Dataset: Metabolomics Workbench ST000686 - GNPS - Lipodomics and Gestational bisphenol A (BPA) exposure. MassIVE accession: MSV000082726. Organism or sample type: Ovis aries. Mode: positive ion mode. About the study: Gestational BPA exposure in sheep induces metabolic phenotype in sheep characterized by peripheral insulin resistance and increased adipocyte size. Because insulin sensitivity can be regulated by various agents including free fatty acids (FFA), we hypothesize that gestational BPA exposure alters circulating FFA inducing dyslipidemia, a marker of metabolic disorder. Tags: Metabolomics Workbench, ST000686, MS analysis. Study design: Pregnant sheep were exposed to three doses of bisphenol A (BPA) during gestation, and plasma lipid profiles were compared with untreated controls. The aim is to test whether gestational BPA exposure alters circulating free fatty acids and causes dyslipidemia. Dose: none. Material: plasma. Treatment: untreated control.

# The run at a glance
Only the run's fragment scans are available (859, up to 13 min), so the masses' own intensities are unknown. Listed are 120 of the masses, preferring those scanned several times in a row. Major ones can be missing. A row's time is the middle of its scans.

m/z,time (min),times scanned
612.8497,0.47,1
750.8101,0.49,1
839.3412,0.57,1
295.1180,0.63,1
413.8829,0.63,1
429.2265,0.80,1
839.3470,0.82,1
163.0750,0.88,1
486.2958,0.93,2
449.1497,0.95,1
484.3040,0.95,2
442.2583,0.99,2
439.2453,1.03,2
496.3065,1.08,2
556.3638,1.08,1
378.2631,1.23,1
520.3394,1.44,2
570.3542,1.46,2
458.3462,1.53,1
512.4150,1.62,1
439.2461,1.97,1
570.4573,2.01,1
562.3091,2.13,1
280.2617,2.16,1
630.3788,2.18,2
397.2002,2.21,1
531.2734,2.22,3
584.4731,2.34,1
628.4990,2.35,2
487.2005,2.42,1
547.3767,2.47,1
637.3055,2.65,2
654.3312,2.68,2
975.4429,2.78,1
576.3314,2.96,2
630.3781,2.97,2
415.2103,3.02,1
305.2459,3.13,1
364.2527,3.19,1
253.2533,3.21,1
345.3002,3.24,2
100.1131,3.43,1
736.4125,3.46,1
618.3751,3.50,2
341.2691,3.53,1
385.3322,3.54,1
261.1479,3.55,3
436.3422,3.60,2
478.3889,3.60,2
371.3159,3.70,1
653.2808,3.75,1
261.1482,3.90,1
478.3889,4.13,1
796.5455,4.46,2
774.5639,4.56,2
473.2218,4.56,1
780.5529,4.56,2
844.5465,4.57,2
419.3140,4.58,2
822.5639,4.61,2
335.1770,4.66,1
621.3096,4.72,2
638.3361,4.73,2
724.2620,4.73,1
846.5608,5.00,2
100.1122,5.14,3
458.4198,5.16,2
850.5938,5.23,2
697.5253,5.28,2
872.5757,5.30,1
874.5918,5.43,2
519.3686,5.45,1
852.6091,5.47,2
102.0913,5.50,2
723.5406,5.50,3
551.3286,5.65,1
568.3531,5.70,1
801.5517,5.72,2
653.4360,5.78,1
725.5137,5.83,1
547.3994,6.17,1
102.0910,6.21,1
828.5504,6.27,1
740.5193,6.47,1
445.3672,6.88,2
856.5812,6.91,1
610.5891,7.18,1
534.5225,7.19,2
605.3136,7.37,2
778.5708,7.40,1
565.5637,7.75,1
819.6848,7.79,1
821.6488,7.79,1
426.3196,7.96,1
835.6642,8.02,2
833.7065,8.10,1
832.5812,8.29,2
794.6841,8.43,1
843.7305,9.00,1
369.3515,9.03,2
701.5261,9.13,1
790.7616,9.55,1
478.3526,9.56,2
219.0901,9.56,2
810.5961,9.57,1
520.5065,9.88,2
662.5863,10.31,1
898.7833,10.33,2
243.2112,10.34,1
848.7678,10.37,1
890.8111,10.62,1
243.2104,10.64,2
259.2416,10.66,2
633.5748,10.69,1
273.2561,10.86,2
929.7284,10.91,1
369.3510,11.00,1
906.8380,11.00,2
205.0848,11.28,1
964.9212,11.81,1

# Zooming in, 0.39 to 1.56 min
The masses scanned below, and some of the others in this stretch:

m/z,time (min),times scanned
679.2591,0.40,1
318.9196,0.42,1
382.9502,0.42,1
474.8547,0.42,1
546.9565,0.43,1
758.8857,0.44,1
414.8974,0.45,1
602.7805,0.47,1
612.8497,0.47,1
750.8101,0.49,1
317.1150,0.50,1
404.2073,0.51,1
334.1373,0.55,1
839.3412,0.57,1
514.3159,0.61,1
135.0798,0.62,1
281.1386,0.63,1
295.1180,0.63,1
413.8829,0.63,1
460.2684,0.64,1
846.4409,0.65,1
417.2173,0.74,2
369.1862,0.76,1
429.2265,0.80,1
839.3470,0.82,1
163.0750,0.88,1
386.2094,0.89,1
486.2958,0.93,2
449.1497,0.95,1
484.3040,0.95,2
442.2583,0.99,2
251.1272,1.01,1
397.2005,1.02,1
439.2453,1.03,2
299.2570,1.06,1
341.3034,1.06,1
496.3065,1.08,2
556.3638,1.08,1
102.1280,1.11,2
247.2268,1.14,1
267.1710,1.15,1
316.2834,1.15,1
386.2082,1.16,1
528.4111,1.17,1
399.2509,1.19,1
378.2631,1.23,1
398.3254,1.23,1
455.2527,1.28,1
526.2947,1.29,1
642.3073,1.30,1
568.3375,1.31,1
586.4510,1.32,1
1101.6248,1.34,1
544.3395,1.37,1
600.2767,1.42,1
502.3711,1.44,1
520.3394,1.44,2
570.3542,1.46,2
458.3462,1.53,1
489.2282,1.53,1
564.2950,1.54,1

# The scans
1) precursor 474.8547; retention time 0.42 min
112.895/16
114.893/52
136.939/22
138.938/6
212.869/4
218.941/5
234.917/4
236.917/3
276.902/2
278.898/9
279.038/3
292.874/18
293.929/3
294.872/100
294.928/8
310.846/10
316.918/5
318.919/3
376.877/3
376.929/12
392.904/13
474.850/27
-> Likely inorganic or metal-containing ion.

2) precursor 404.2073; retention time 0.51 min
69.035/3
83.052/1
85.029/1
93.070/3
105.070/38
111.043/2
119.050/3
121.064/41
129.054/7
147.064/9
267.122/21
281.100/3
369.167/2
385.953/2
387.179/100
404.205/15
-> Likely formula C22H26O6 ([M+NH4]+, ion C22H30NO6+).
Structure candidates for C22H26O6 [M+NH4]+, most likely first:
- 0.47 Cc1ccc(C2OC3COC(c4ccc(C)cc4)OC3C(C(O)CO)O2)cc1
- 0.06 Cc1cccc(C2OC3COC(c4cccc(C)c4)OC3C(C(O)CO)O2)c1
- 0.05 Cc1ccccc1C1OC2COC(c3ccccc3C)OC2C(C(O)CO)O1
- 0.04 Cc1ccc(C2OCC(C3OC(c4ccc(C)cc4)OC3C(O)CO)O2)cc1
- 0.38 something else
Peaks:
- 105.070: C8H9+
- 121.064: C8H9O+
- 129.054: C6H9O3+
- 147.064: C6H11O4+
- 267.122: C14H19O5+
- 387.179: C22H27O6+ (NH3 lost)
- 404.205: precursor

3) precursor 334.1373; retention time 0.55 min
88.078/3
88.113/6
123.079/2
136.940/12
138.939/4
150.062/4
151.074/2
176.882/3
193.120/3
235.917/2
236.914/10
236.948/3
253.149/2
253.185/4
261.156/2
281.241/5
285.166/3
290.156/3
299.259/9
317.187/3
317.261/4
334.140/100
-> Mass differences fit C2H8NO4P to 193.120. Low-mass fragments fit 88.113 C5H14N+.

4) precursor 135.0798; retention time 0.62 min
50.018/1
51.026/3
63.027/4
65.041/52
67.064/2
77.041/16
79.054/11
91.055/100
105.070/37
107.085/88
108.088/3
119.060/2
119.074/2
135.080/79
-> Likely formula C9H10O ([M+H]+, ion C9H11O+). Likely class: Benzene and substituted derivatives.
Structure candidates for C9H10O [M+H]+, most likely first:
- 0.10 3,4-Dimethylbenzaldehyde, Cc1ccc(C=O)cc1C
- 0.10 2,4-Dimethylbenzaldehyde, Cc1ccc(C=O)c(C)c1
- 0.80 something else
Peaks:
- 79.054: C6H7+ (C3H4O lost)
- 91.055: C7H7+ (C2H4O lost)
- 105.070: C8H9+ (CH2O lost)
- 107.085: C8H11+ (CO lost)
- 135.080: precursor

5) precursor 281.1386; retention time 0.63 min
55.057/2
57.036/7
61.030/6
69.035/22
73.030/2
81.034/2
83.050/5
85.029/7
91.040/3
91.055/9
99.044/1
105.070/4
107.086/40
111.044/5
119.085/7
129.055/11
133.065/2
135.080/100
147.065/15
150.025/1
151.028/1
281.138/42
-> Composition C15H21O5+; not identified further.
Structure candidates for C15H22O6 [M+H-H2O]+, most likely first:
- 0.18 Cc1ccc(C2OC(CO)C(O)C(C(O)CO)O2)cc1C
- 0.08 Cc1ccc(C2OCC(O)C(C(O)C(O)CO)O2)cc1C
- 0.74 something else
Peaks:
- 83.050: C5H7O+
- 85.029: C4H5O2+
- 91.055: C7H7+
- 107.086: C8H11+
- 111.044: C6H7O2+
- 119.085: C9H11+
- 129.055: C6H9O3+
- 135.080: C9H11O+
- 147.065: C6H11O4+
- 281.138: precursor

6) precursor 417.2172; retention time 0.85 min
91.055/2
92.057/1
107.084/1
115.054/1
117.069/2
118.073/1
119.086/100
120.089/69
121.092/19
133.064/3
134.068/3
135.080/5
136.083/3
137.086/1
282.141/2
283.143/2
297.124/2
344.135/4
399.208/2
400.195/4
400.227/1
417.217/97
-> Candidate ion formulas, none certain: C26H29N2O3+, score 0.69. If right, neutral C26H28N2O3, [M+H]+. Assuming C26H29N2O3+: peaks explained: 135.080 C9H11O+, 119.086 C9H11+.

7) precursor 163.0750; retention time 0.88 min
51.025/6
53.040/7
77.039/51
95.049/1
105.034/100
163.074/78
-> Composition C10H11O2+; not identified further. May be an in-source fragment.
Peaks:
- 77.039: C6H5+ (C4H6O2 lost)
- 105.034: C7H5O+ (C3H6O lost)
- 163.074: precursor

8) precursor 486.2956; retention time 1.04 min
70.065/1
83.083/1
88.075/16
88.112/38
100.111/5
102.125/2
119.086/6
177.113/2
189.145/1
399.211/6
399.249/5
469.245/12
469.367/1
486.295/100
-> Low-mass fragments fit 119.086 C9H11+, 100.111 C6H14N+, 88.112 C5H14N+, 88.075 C4H10NO+.

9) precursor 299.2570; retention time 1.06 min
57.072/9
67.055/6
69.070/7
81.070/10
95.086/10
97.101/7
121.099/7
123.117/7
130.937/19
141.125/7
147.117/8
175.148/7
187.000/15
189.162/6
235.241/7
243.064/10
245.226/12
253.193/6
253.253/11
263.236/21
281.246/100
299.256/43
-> Composition C18H35O3+; not identified further. Likely class: Fatty Acyls.
Peaks:
- 67.055: C5H7+
- 69.070: C5H9+
- 81.070: C6H9+
- 95.086: C7H11+
- 97.101: C7H13+
- 123.117: C9H15+
- 147.117: C11H15+
- 235.241: C17H31+ (CH2O2 + H2O lost)
- 245.226: C18H29+ (3 H2O lost)
- 253.253: C17H33O+ (CH2O2 lost)
- 263.236: C18H31O+ (2 H2O lost)
- 281.246: C18H33O2+ (H2O lost)
- 299.256: precursor

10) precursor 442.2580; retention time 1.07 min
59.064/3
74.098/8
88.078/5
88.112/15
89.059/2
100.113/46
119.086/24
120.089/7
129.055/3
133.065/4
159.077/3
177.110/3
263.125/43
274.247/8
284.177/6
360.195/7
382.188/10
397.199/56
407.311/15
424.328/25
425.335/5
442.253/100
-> Mass differences fit C2H7N to 397.199. Low-mass fragments fit 119.086 C9H11+, 100.113 C6H14N+, 88.112 C5H14N+, 74.098 C4H12N+.

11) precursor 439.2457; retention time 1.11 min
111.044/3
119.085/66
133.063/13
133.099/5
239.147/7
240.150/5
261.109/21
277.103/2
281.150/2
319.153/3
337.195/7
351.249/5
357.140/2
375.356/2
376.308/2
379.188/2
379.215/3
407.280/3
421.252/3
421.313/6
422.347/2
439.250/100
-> Candidate ion formulas, none certain: C25H36NaO5+, score 0.19. Low-mass fragments fit 119.085 C9H11+.

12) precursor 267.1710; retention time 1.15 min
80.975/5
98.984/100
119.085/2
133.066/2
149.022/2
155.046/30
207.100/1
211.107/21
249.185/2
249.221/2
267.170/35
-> [M+H]+ of C12H27O4P: Tributyl phosphate, CCCCOP(=O)(OCCCC)OCCCC. Likely class: Organic phosphoric acids and derivatives.
Structure candidates for C12H27O4P [M+H]+, most likely first:
- 0.92 Tributyl phosphate, CCCCOP(=O)(OCCCC)OCCCC
- 0.08 something else
Peaks:
- 80.975: H2O3P+
- 98.984: H4O4P+
- 155.046: C4H12O4P+
- 211.107: C8H20O4P+ from *OP(=O)(OCCCC)OCCCC
- 267.170: precursor

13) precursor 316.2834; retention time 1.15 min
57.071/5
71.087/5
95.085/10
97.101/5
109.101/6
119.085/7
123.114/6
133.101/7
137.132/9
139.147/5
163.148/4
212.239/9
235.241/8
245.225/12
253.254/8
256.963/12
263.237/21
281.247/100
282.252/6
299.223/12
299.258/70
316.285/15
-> Composition C18H38NO3+; not identified further.
Peaks:
- 95.085: C7H11+
- 97.101: C7H13+
- 109.101: C8H13+
- 119.085: C9H11+
- 133.101: C10H13+
- 137.132: C10H17+
- 139.147: C10H19+
- 163.148: C12H19+
- 235.241: C17H31+
- 245.225: C18H29+
- 253.254: C17H33O+ (CH5NO2 lost)
- 263.237: C18H31O+ (2 H2O + NH3 lost)
- 281.247: C18H33O2+ (H2O + NH3 lost)
- 299.258: C18H35O3+ (NH3 lost)
- 316.285: precursor

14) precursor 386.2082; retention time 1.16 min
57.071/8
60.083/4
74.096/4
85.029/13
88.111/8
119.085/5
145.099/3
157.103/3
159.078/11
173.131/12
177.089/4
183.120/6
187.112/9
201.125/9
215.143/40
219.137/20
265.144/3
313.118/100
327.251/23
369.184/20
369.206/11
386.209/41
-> Candidate ion formulas, none certain: C21H28N3O4+, score 0.38. Mass differences fit NH3 to 369.184. Low-mass fragments fit 88.111 C5H14N+, 85.029 C4H5O2+, 57.071 C4H9+.

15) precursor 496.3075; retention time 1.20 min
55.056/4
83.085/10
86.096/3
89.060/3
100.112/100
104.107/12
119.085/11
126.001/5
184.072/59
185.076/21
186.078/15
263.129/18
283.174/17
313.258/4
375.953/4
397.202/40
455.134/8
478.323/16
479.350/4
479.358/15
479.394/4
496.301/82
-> Low-mass fragments fit 104.107 C5H14NO+, 100.112 C6H14N+, 83.085 C6H11+.

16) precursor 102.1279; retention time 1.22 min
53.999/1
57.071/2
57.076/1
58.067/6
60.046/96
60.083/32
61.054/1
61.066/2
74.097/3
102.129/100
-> Tentative composition C6H16N+.

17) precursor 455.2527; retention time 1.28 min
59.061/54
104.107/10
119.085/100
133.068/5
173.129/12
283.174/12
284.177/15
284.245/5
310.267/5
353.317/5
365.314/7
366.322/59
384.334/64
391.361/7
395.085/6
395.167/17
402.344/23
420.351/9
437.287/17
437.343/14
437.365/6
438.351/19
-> Low-mass fragments fit 119.085 C9H11+, 104.107 C5H14NO+, 59.061 C2H7N2+.

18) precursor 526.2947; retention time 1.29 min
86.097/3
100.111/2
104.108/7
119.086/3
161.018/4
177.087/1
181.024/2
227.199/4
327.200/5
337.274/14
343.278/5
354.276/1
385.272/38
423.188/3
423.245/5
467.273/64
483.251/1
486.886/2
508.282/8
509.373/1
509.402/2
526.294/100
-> lysophosphatidylethanolamine; LPE 22:6; C27H44NO7P; [M+H]+.
Peaks:
- 119.086: C9H11+
- 227.199: C14H27O2+
- 337.274: C21H37O3+
- 508.282: C27H43NO6P+ (H2O lost)
- 526.294: precursor

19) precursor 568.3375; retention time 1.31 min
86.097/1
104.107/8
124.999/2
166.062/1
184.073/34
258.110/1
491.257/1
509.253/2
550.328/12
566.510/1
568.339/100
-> LPC 22:6, C30H50NO7P, [M+H]+; lysophosphatidylcholine by its class-specific fragments. Double-bond position and branching are not determined.
Peaks:
- 86.097: C5H12N+
- 104.107: C5H14NO+
- 124.999: C2H6O4P+
- 184.073: C5H15NO4P+
- 550.328: C30H49NO6P+ (H2O lost)
- 568.339: precursor

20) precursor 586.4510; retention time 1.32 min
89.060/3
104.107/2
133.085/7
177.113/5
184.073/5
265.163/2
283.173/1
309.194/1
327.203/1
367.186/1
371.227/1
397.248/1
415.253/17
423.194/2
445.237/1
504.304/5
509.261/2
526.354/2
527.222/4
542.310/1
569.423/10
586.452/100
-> Likely formula C29H60O10 ([M+NH4]+, ion C29H64NO10+). Likely class: Organooxygen compounds.
Structure candidates for C29H60O10 [M+NH4]+, most likely first:
- 0.23 CCCCCCCCCCCOCCOCCOCCOCCOCCOCCOCCOCCOCCO
- 0.05 CCCCCCCCCC(C)OCCOCCOCCOCCOCCOCCOCCOCCOCCO (in silico)
- 0.72 something else
Peaks:
- 89.060: C4H9O2+
- 133.085: C6H13O3+
- 177.113: C8H17O4+
- 265.163: C12H25O6+
- 283.173: C12H27O7+
- 327.203: C14H31O8+
- 371.227: C16H35O9+
- 415.253: C18H39O10+
- 569.423: C29H61O10+ (NH3 lost)
- 586.452: precursor

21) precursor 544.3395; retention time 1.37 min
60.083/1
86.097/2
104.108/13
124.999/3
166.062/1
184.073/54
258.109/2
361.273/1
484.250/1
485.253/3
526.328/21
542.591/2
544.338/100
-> Fragments are those of a lysophosphatidylcholine. Mass fits LPC 20:4, C28H50NO7P, as [M+H]+.
Peaks:
- 86.097: C5H12N+
- 104.108: C5H14NO+
- 124.999: C2H6O4P+
- 184.073: C5H15NO4P+
- 526.328: C28H49NO6P+ (H2O lost)
- 544.338: precursor

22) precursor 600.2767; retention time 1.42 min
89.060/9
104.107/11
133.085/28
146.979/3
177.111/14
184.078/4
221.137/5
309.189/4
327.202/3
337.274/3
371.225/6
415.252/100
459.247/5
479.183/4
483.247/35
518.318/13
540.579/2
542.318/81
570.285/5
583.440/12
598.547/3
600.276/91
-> Low-mass fragments fit 104.107 C5H14NO+, 89.060 C4H9O2+.

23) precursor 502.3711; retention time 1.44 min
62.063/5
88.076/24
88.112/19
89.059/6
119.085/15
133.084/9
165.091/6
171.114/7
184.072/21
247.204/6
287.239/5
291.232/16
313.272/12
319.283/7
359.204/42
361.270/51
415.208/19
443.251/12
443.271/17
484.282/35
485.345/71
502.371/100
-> Composition C27H52NO7+; not identified further.
Peaks:
- 119.085: C9H11+
- 165.091: C10H13O2+
- 247.204: C17H27O+
- 313.272: C19H37O3+
- 319.283: C18H39O4+
- 359.204: C18H31O7+
- 485.345: C27H49O7+ (NH3 lost)
- 502.371: precursor

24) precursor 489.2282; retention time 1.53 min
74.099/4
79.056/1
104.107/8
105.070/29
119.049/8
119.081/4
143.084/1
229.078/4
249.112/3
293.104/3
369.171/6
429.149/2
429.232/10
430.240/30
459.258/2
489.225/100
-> Low-mass fragments fit 105.070 C8H9+, 104.107 C5H14NO+.

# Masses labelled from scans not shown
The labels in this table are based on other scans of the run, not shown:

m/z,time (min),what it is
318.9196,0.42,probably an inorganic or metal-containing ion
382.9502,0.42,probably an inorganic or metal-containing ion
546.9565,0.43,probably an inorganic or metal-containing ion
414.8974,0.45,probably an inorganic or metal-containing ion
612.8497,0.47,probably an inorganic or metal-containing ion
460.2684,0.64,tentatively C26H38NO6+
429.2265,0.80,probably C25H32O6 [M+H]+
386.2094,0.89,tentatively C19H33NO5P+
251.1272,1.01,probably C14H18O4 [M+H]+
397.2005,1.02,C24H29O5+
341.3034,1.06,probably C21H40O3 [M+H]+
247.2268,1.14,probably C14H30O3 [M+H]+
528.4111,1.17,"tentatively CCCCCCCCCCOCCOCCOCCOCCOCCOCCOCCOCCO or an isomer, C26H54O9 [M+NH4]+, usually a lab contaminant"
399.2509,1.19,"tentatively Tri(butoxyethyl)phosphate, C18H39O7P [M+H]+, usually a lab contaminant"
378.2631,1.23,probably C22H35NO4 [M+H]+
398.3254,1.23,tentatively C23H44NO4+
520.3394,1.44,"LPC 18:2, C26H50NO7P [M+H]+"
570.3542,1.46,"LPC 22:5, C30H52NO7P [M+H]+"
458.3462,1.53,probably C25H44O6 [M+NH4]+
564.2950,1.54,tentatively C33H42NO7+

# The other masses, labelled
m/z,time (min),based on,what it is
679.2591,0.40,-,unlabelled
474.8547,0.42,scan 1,probably an inorganic or metal-containing ion
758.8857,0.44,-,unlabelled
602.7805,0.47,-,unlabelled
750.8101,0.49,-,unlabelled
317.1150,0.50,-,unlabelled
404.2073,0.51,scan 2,probably C22H26O6 [M+NH4]+
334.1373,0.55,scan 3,unlabelled
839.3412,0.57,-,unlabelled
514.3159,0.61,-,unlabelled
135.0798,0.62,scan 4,probably C9H10O [M+H]+
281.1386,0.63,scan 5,C15H21O5+
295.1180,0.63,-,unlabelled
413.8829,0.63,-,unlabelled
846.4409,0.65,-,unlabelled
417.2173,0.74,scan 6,unlabelled
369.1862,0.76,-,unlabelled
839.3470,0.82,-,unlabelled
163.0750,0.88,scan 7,C10H11O2+
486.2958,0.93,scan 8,unlabelled
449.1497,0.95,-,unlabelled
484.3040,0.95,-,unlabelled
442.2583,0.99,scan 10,unlabelled
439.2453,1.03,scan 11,unlabelled
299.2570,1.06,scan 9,C18H35O3+
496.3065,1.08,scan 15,unlabelled
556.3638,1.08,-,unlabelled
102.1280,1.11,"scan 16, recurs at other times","tentatively C6H16N+ (perhaps background, or a peak's tail)"
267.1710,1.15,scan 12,"Tributyl phosphate, C12H27O4P [M+H]+, usually a lab contaminant"
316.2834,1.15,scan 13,C18H38NO3+
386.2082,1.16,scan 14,unlabelled
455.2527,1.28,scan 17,unlabelled
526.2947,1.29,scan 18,"LPE 22:6, C27H44NO7P [M+H]+"
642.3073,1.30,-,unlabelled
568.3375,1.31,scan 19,"LPC 22:6, C30H50NO7P [M+H]+"
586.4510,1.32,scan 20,probably C29H60O10 [M+NH4]+
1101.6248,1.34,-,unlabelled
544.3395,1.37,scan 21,"LPC 20:4, C28H50NO7P [M+H]+"
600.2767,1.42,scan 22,unlabelled
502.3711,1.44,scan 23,C27H52NO7+
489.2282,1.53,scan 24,unlabelled